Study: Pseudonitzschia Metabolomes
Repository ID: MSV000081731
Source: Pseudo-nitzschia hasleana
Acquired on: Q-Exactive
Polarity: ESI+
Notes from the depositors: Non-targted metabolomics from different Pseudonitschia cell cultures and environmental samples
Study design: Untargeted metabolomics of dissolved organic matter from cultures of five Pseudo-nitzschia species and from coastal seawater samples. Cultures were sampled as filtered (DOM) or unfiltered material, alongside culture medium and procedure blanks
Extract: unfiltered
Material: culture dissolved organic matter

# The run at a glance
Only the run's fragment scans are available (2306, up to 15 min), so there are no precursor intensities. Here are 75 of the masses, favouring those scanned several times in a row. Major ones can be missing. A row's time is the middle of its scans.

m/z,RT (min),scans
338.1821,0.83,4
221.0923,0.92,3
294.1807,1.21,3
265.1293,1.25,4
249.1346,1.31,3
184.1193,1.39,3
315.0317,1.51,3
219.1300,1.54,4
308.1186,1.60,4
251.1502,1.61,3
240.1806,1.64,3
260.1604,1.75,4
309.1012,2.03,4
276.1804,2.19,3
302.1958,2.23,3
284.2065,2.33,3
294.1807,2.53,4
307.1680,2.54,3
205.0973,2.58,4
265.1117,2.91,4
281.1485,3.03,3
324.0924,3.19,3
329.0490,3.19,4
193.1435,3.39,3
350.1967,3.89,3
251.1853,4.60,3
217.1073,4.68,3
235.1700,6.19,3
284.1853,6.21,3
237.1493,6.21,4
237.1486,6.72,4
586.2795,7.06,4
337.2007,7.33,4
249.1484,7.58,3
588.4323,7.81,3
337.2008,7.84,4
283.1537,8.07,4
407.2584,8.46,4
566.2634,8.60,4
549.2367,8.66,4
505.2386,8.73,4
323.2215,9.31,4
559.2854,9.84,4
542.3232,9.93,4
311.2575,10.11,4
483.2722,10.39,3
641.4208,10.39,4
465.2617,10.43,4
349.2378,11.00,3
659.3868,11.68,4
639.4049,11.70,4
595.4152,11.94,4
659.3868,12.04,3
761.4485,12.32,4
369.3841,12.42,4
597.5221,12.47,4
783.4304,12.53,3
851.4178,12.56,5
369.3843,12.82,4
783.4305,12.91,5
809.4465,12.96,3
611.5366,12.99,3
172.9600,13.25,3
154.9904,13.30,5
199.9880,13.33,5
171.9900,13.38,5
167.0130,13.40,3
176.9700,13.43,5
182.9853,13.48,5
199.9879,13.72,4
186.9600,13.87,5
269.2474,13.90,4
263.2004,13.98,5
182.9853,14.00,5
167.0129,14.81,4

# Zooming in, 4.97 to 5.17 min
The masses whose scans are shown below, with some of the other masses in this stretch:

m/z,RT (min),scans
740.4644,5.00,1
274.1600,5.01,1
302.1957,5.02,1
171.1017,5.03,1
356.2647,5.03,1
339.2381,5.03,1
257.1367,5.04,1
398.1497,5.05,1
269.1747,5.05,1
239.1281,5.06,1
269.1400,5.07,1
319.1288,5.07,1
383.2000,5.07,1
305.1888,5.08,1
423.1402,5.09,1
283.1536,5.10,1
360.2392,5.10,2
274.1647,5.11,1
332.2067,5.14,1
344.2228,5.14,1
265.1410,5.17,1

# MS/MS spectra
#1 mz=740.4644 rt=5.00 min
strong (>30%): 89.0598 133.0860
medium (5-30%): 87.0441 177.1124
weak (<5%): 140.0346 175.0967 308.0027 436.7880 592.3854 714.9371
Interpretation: [M+NH4]+ of C32H66O17, probably HO-PEG16-OH, OCCOCCOCCOCCOCCOCCOCCOCCOCCOCCOCCOCCOCCOCCOCCOCCO. Estimated probability 0.82. Likely class: Organooxygen compounds.
Chance of each structure for C32H66O17 [M+NH4]+:
- 0.82 HO-PEG16-OH, OCCOCCOCCOCCOCCOCCOCCOCCOCCOCCOCCOCCOCCOCCOCCOCCO
- 0.18 something else
Peaks:
- 177.1124 = C8H17O4+ from *CCOCCOCCOCCO
- 175.0967 = C8H15O4+
- 133.0860 = C6H13O3+ from *CCOCCOCCO
- 89.0598 = C4H9O2+ from *CCOCCO
- 87.0441 = C4H7O2+

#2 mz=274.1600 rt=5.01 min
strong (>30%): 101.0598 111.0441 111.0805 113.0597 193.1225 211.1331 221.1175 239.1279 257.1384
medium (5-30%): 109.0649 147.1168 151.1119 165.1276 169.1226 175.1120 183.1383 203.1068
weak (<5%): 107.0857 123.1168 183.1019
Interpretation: By mass alone: 169.1226 C10H17O2+, 165.1276 C11H17O+, 151.1119 C10H15O+, 113.0597 C6H9O2+, 111.0805 C7H11O+, 111.0441 C6H7O2+, 109.0649 C7H9O+, 101.0598 C5H9O2+.

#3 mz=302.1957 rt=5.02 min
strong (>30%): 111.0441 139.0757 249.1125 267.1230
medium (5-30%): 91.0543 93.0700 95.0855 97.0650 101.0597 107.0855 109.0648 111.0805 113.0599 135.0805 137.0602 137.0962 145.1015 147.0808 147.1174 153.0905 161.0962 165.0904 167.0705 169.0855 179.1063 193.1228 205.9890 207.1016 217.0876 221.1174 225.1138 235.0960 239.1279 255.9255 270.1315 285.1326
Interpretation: Composition C15H28NO5+; not identified further. This scan alone may not settle the call. Estimated probability 0.92.
Peaks:
- 239.1279 = C13H19O4+
- 221.1174 = C13H17O3+
- 207.1016 = C12H15O3+
- 193.1228 = C12H17O2+
- 169.0855 = C9H13O3+
- 165.0904 = C10H13O2+
- 161.0962 = C11H13O+
- 153.0905 = C9H13O2+
- 147.1174 = C11H15+
- 147.0808 = C10H11O+
- 145.1015 = C11H13+
- 139.0757 = C8H11O2+
- 137.0962 = C9H13O+
- 137.0602 = C8H9O2+
- 135.0805 = C9H11O+
- 113.0599 = C6H9O2+
- 111.0805 = C7H11O+
- 111.0441 = C6H7O2+
- 109.0648 = C7H9O+
- 107.0855 = C8H11+
- 101.0597 = C5H9O2+
- 97.0650 = C6H9O+
- 95.0855 = C7H11+
- 93.0700 = C7H9+
- 91.0543 = C7H7+

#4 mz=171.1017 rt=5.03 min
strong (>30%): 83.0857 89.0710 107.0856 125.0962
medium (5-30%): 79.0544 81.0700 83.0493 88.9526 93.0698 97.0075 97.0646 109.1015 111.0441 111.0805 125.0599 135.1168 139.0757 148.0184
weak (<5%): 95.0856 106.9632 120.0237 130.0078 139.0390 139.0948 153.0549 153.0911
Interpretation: Likely formula C9H14O3 ([M+H]+, ion C9H15O3+). Estimated probability 0.88.
Peaks:
- 153.0911 = C9H13O2+ (loss of H2O)
- 139.0757 = C8H11O2+ (loss of CH4O)
- 125.0962 = C8H13O+ (loss of CH2O2)
- 125.0599 = C7H9O2+ (loss of C2H6O)
- 111.0805 = C7H11O+ (loss of C2H4O2)
- 111.0441 = C6H7O2+ (loss of C3H8O)
- 109.1015 = C8H13+ (loss of CH2O3)
- 107.0856 = C8H11+ (loss of CH2O2 + H2O)
- 97.0646 = C6H9O+ (loss of C3H6O2)
- 93.0698 = C7H9+ (loss of C2H6O3)
- 83.0857 = C6H11+ (loss of C3H4O3)
- 83.0493 = C5H7O+ (loss of C4H8O2)
- 81.0700 = C6H9+ (loss of C3H6O3)
- 79.0544 = C6H7+ (loss of C3H8O3)

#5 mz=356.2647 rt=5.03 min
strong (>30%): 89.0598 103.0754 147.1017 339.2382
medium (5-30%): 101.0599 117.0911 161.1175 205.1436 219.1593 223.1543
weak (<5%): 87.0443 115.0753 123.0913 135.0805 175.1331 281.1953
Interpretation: Likely formula C16H34O7 ([M+NH4]+, ion C16H38NO7+). Estimated probability 0.98.
Chance of each structure for C16H34O7 [M+NH4]+:
- 0.07 OCCCOCCCOCCCOCCCOCCOCCO (in silico)
- 0.04 CC(O)COC(C)COC(C)COC(C)COCCOCCO
- 0.89 something else
Peaks:
- 339.2382 = C16H35O7+ (loss of NH3)
- 281.1953 = C13H29O6+ (loss of C3H9NO)
- 223.1543 = C10H23O5+
- 161.1175 = C8H17O3+
- 147.1017 = C7H15O3+
- 117.0911 = C6H13O2+
- 115.0753 = C6H11O2+
- 103.0754 = C5H11O2+
- 101.0599 = C5H9O2+
- 89.0598 = C4H9O2+

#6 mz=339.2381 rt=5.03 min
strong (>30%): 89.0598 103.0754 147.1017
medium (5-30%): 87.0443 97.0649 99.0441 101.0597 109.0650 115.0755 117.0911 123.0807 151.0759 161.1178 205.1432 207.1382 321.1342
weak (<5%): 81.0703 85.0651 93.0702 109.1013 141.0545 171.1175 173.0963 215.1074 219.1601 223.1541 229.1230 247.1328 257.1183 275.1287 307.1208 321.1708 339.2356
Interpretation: Elutes with scan 5, and together they fit one molecule, C16H34O7, as [M+NH4]+ there and [M+H]+ here. The ion is then C16H35O7+.
Peaks:
- 339.2356 = precursor
- 223.1541 = C10H23O5+
- 207.1382 = C13H19O2+
- 205.1432 = C10H21O4+
- 161.1178 = C8H17O3+
- 151.0759 = C9H11O2+
- 147.1017 = C7H15O3+
- 123.0807 = C8H11O+
- 117.0911 = C6H13O2+
- 115.0755 = C6H11O2+
- 109.0650 = C7H9O+
- 103.0754 = C5H11O2+
- 101.0597 = C5H9O2+
- 99.0441 = C5H7O2+
- 97.0649 = C6H9O+
- 93.0702 = C7H9+
- 89.0598 = C4H9O2+
- 87.0443 = C4H7O2+
- 81.0703 = C6H9+

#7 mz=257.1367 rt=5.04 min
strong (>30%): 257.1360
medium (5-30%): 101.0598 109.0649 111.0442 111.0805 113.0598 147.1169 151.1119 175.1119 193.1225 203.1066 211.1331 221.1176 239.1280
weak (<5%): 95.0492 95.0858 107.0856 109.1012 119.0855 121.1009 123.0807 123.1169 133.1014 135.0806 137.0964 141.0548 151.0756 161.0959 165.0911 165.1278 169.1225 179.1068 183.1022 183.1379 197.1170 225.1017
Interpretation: By mass alone: 169.1225 C10H17O2+, 151.1119 C10H15O+, 147.1169 C11H15+, 141.0548 C7H9O3+, 137.0964 C9H13O+, 135.0806 C9H11O+, 133.1014 C10H13+, 123.1169 C9H15+, 123.0807 C8H11O+, 121.1009 C9H13+, 119.0855 C9H11+, 113.0598 C6H9O2+, 111.0805 C7H11O+, 111.0442 C6H7O2+, 109.1012 C8H13+, 109.0649 C7H9O+, 107.0856 C8H11+, 101.0598 C5H9O2+, 95.0858 C7H11+, 95.0492 C6H7O+.

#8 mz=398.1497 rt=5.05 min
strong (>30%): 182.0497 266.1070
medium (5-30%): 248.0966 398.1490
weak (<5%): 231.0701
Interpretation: [M+H]+ of C16H23N5O5S, probably 2-Methylthioribosyl-trans-zeatin, CSc1nc(NCC=C(C)CO)c2ncn(C3OC(CO)C(O)C3O)c2n1. Estimated probability 0.71.
Chance of each structure for C16H23N5O5S [M+H]+:
- 0.71 2-Methylthioribosyl-trans-zeatin, CSc1nc(NCC=C(C)CO)c2ncn(C3OC(CO)C(O)C3O)c2n1
- 0.29 something else
Peaks:
- 398.1490 = precursor
- 266.1070 = C11H16N5OS+ from *n1cnc2c(NCC=C(C)CO)nc(SC)nc21
- 248.0966 = C11H14N5S+
- 182.0497 = C6H8N5S+

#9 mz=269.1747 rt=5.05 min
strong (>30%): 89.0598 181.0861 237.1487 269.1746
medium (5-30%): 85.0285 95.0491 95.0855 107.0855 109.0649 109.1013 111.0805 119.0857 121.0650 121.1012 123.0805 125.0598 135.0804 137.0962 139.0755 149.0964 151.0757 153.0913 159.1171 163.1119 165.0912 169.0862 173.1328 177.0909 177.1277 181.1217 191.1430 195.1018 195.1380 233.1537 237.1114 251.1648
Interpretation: Likely formula C15H24O4 ([M+H]+, ion C15H25O4+). Estimated probability 0.87.
Peaks:
- 269.1746 = precursor
- 251.1648 = C15H23O3+ (loss of H2O)
- 237.1487 = C14H21O3+ (loss of CH4O)
- 233.1537 = C15H21O2+ (loss of 2 H2O)
- 195.1380 = C12H19O2+ (loss of C3H6O2)
- 195.1018 = C11H15O3+ (loss of C4H10O)
- 191.1430 = C13H19O+ (loss of C2H6O3)
- 181.1217 = C11H17O2+ (loss of C4H8O2)
- 181.0861 = C10H13O3+ (loss of C5H12O)
- 177.1277 = C12H17O+ (loss of C3H8O3)
- 173.1328 = C13H17+
- 169.0862 = C9H13O3+
- 165.0912 = C10H13O2+
- 163.1119 = C11H15O+
- 159.1171 = C12H15+
- 153.0913 = C9H13O2+
- 151.0757 = C9H11O2+
- 149.0964 = C10H13O+
- 139.0755 = C8H11O2+
- 137.0962 = C9H13O+
- 135.0804 = C9H11O+
- 125.0598 = C7H9O2+
- 123.0805 = C8H11O+
- 121.1012 = C9H13+
- 121.0650 = C8H9O+
- 119.0857 = C9H11+
- 111.0805 = C7H11O+
- 109.1013 = C8H13+
- 109.0649 = C7H9O+
- 107.0855 = C8H11+
- 95.0855 = C7H11+
- 95.0491 = C6H7O+
- 85.0285 = C4H5O2+

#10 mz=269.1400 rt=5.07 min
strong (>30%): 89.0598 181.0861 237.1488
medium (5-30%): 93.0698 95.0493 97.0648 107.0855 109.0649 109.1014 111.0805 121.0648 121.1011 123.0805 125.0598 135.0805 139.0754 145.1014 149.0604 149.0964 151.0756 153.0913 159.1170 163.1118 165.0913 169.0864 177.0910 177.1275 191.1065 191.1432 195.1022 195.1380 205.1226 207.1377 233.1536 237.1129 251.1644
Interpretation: Precursor loses CH4O to 237.1129. By mass alone: 169.0864 C9H13O3+, 163.1118 C11H15O+, 159.1170 C12H15+, 149.0964 C10H13O+, 145.1014 C11H13+, 135.0805 C9H11O+, 125.0598 C7H9O2+, 123.0805 C8H11O+, 121.1011 C9H13+, 121.0648 C8H9O+, 111.0805 C7H11O+, 109.1014 C8H13+, 109.0649 C7H9O+, 107.0855 C8H11+, 97.0648 C6H9O+, 95.0493 C6H7O+, 93.0698 C7H9+, 89.0598 C4H9O2+.

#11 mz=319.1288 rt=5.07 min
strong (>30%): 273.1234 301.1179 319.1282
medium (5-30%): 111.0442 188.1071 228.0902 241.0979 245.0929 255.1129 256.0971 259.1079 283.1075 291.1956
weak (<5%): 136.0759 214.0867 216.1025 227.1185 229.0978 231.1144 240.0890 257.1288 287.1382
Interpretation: Likely formula C16H18N2O5 ([M+H]+, ion C16H19N2O5+). Estimated probability 0.90.
Peaks:
- 319.1282 = precursor
- 301.1179 = C16H17N2O4+ (loss of H2O)
- 283.1075 = C16H15N2O3+ (loss of 2 H2O)
- 273.1234 = C15H17N2O3+ (loss of CH2O2)
- 259.1079 = C14H15N2O3+ (loss of C2H4O2)
- 256.0971 = C15H14NO3+ (loss of CH5NO2)
- 255.1129 = C15H15N2O2+ (loss of CH2O2 + H2O)
- 245.0929 = C13H13N2O3+ (loss of C3H6O2)
- 241.0979 = C14H13N2O2+ (loss of C2H6O3)
- 229.0978 = C13H13N2O2+ (loss of C3H6O3)
- 216.1025 = C13H14NO2+
- 214.0867 = C13H12NO2+
- 188.1071 = C12H14NO+
- 111.0442 = C6H7O2+

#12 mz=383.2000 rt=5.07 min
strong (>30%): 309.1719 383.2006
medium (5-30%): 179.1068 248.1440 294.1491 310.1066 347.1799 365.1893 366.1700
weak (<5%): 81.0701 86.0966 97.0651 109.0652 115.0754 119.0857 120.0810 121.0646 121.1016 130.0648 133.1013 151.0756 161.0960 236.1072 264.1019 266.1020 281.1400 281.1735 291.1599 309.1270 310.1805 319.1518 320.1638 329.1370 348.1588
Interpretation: Precursor loses H2O to 365.1893, 2 H2O to 347.1799. By mass alone: 133.1013 C10H13+, 120.0810 C8H10N+, 119.0857 C9H11+, 86.0966 C5H12N+, 81.0701 C6H9+.

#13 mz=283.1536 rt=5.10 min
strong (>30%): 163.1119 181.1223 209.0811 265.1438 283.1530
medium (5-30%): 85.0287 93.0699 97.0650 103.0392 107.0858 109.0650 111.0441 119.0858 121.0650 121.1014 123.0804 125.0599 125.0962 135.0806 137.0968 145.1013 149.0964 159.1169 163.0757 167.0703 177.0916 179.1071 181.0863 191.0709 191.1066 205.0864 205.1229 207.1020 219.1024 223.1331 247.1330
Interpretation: Composition C15H23O5+; not identified further. Estimated probability 1.00.
Peaks:
- 283.1530 = precursor
- 265.1438 = C15H21O4+ (loss of H2O)
- 247.1330 = C15H19O3+ (loss of 2 H2O)
- 223.1331 = C13H19O3+ (loss of C2H4O2)
- 219.1024 = C13H15O3+
- 209.0811 = C11H13O4+ (loss of C4H10O)
- 207.1020 = C12H15O3+ (loss of C3H8O2)
- 205.1229 = C13H17O2+ (loss of C2H6O3)
- 205.0864 = C12H13O3+
- 191.1066 = C12H15O2+ (loss of C3H8O3)
- 181.1223 = C11H17O2+
- 181.0863 = C10H13O3+
- 179.1071 = C11H15O2+
- 177.0916 = C11H13O2+
- 167.0703 = C9H11O3+
- 163.1119 = C11H15O+
- 163.0757 = C10H11O2+
- 159.1169 = C12H15+
- 149.0964 = C10H13O+
- 145.1013 = C11H13+
- 137.0968 = C9H13O+
- 135.0806 = C9H11O+
- 125.0962 = C8H13O+
- 125.0599 = C7H9O2+
- 123.0804 = C8H11O+
- 121.1014 = C9H13+
- 121.0650 = C8H9O+
- 119.0858 = C9H11+
- 111.0441 = C6H7O2+
- 109.0650 = C7H9O+
- 107.0858 = C8H11+
- 103.0392 = C4H7O3+
- 97.0650 = C6H9O+
- 93.0699 = C7H9+
- 85.0287 = C4H5O2+

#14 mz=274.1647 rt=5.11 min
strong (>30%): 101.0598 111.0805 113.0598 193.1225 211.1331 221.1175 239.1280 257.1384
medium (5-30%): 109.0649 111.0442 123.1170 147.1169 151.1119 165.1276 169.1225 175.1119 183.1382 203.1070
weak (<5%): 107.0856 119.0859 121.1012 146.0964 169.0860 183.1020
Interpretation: Likely formula C13H20O5 ([M+NH4]+, ion C13H24NO5+). Estimated probability 0.99.
Chance of each structure for C13H20O5 [M+NH4]+:
- 0.37 CC1CC(C)(C2OC(=O)C(C)C(O)C2C)OC1=O
- 0.08 CC(=O)C1(C)CC2(O)CC(C)(C(C)=O)OC2(C)O1
- 0.55 something else
Peaks:
- 257.1384 = C13H21O5+ (loss of NH3)
- 239.1280 = C13H19O4+ (loss of H2O + NH3)
- 221.1175 = C13H17O3+ (loss of 2 H2O + NH3)
- 211.1331 = C12H19O3+ (loss of CH5NO2)
- 203.1070 = C13H15O2+
- 193.1225 = C12H17O2+
- 183.1382 = C11H19O2+ (loss of C2H5NO3)
- 183.1020 = C10H15O3+ (loss of C3H9NO2)
- 175.1119 = C12H15O+
- 169.1225 = C10H17O2+
- 165.1276 = C11H17O+
- 151.1119 = C10H15O+
- 147.1169 = C11H15+
- 123.1170 = C9H15+
- 113.0598 = C6H9O2+
- 111.0805 = C7H11O+
- 111.0442 = C6H7O2+
- 109.0649 = C7H9O+
- 101.0598 = C5H9O2+

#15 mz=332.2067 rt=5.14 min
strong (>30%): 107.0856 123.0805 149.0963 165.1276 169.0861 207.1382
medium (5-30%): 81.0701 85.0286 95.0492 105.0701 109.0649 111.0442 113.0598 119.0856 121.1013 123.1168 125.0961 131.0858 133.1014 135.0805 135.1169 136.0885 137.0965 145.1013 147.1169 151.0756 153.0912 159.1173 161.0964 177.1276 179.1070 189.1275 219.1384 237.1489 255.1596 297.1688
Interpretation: Likely formula C16H26O6 ([M+NH4]+, ion C16H30NO6+). Estimated probability 0.98.
Peaks:
- 297.1688 = C16H25O5+ (loss of H2O + NH3)
- 255.1596 = C14H23O4+ (loss of C2H7NO2)
- 237.1489 = C14H21O3+
- 219.1384 = C14H19O2+
- 207.1382 = C13H19O2+
- 189.1275 = C13H17O+
- 179.1070 = C11H15O2+
- 177.1276 = C12H17O+
- 169.0861 = C9H13O3+
- 165.1276 = C11H17O+
- 161.0964 = C11H13O+
- 159.1173 = C12H15+
- 153.0912 = C9H13O2+
- 151.0756 = C9H11O2+
- 149.0963 = C10H13O+
- 147.1169 = C11H15+
- 145.1013 = C11H13+
- 137.0965 = C9H13O+
- 136.0885 = C9H12O+•
- 135.1169 = C10H15+
- 135.0805 = C9H11O+
- 133.1014 = C10H13+
- 131.0858 = C10H11+
- 125.0961 = C8H13O+
- 123.1168 = C9H15+
- 123.0805 = C8H11O+
- 121.1013 = C9H13+
- 119.0856 = C9H11+
- 113.0598 = C6H9O2+
- 111.0442 = C6H7O2+
- 109.0649 = C7H9O+
- 107.0856 = C8H11+
- 105.0701 = C8H9+
- 95.0492 = C6H7O+
- 85.0286 = C4H5O2+
- 81.0701 = C6H9+

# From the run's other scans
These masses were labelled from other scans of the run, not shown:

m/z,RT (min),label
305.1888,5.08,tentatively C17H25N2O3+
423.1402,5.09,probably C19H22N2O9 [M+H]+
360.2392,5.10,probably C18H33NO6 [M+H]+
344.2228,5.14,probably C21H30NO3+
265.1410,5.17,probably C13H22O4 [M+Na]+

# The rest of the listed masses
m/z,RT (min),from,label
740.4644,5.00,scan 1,"likely HO-PEG16-OH, C32H66O17 [M+NH4]+, usually a lab contaminant"
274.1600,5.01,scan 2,not assigned
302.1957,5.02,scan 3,probably C15H28NO5+
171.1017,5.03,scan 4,probably C9H14O3 [M+H]+
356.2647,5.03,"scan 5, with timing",probably [M+NH4]+ of the molecule that gives 339.2381 (C16H34O7)
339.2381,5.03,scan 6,probably C16H34O7 [M+H]+
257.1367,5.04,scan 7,not assigned
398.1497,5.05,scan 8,"likely 2-Methylthioribosyl-trans-zeatin, C16H23N5O5S [M+H]+"
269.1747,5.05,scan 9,probably C15H24O4 [M+H]+
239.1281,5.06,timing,probably [M+H-H2O]+ of the molecule that gives 274.1647 (C13H20O5)
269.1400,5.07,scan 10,not assigned
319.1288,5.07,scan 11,probably C16H18N2O5 [M+H]+
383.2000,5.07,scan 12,not assigned
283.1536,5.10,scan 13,C15H23O5+
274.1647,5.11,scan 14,probably C13H20O5 [M+NH4]+
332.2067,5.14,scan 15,probably C16H26O6 [M+NH4]+

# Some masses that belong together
- At 5.03 min, 2 masses probably come from one molecule, C16H34O7: 339.2381 [M+H]+ and 356.2647 [M+NH4]+.
- At 5.11 min, 2 masses probably come from one molecule, C13H20O5: 274.1647 [M+NH4]+ and 239.1281 [M+H-H2O]+.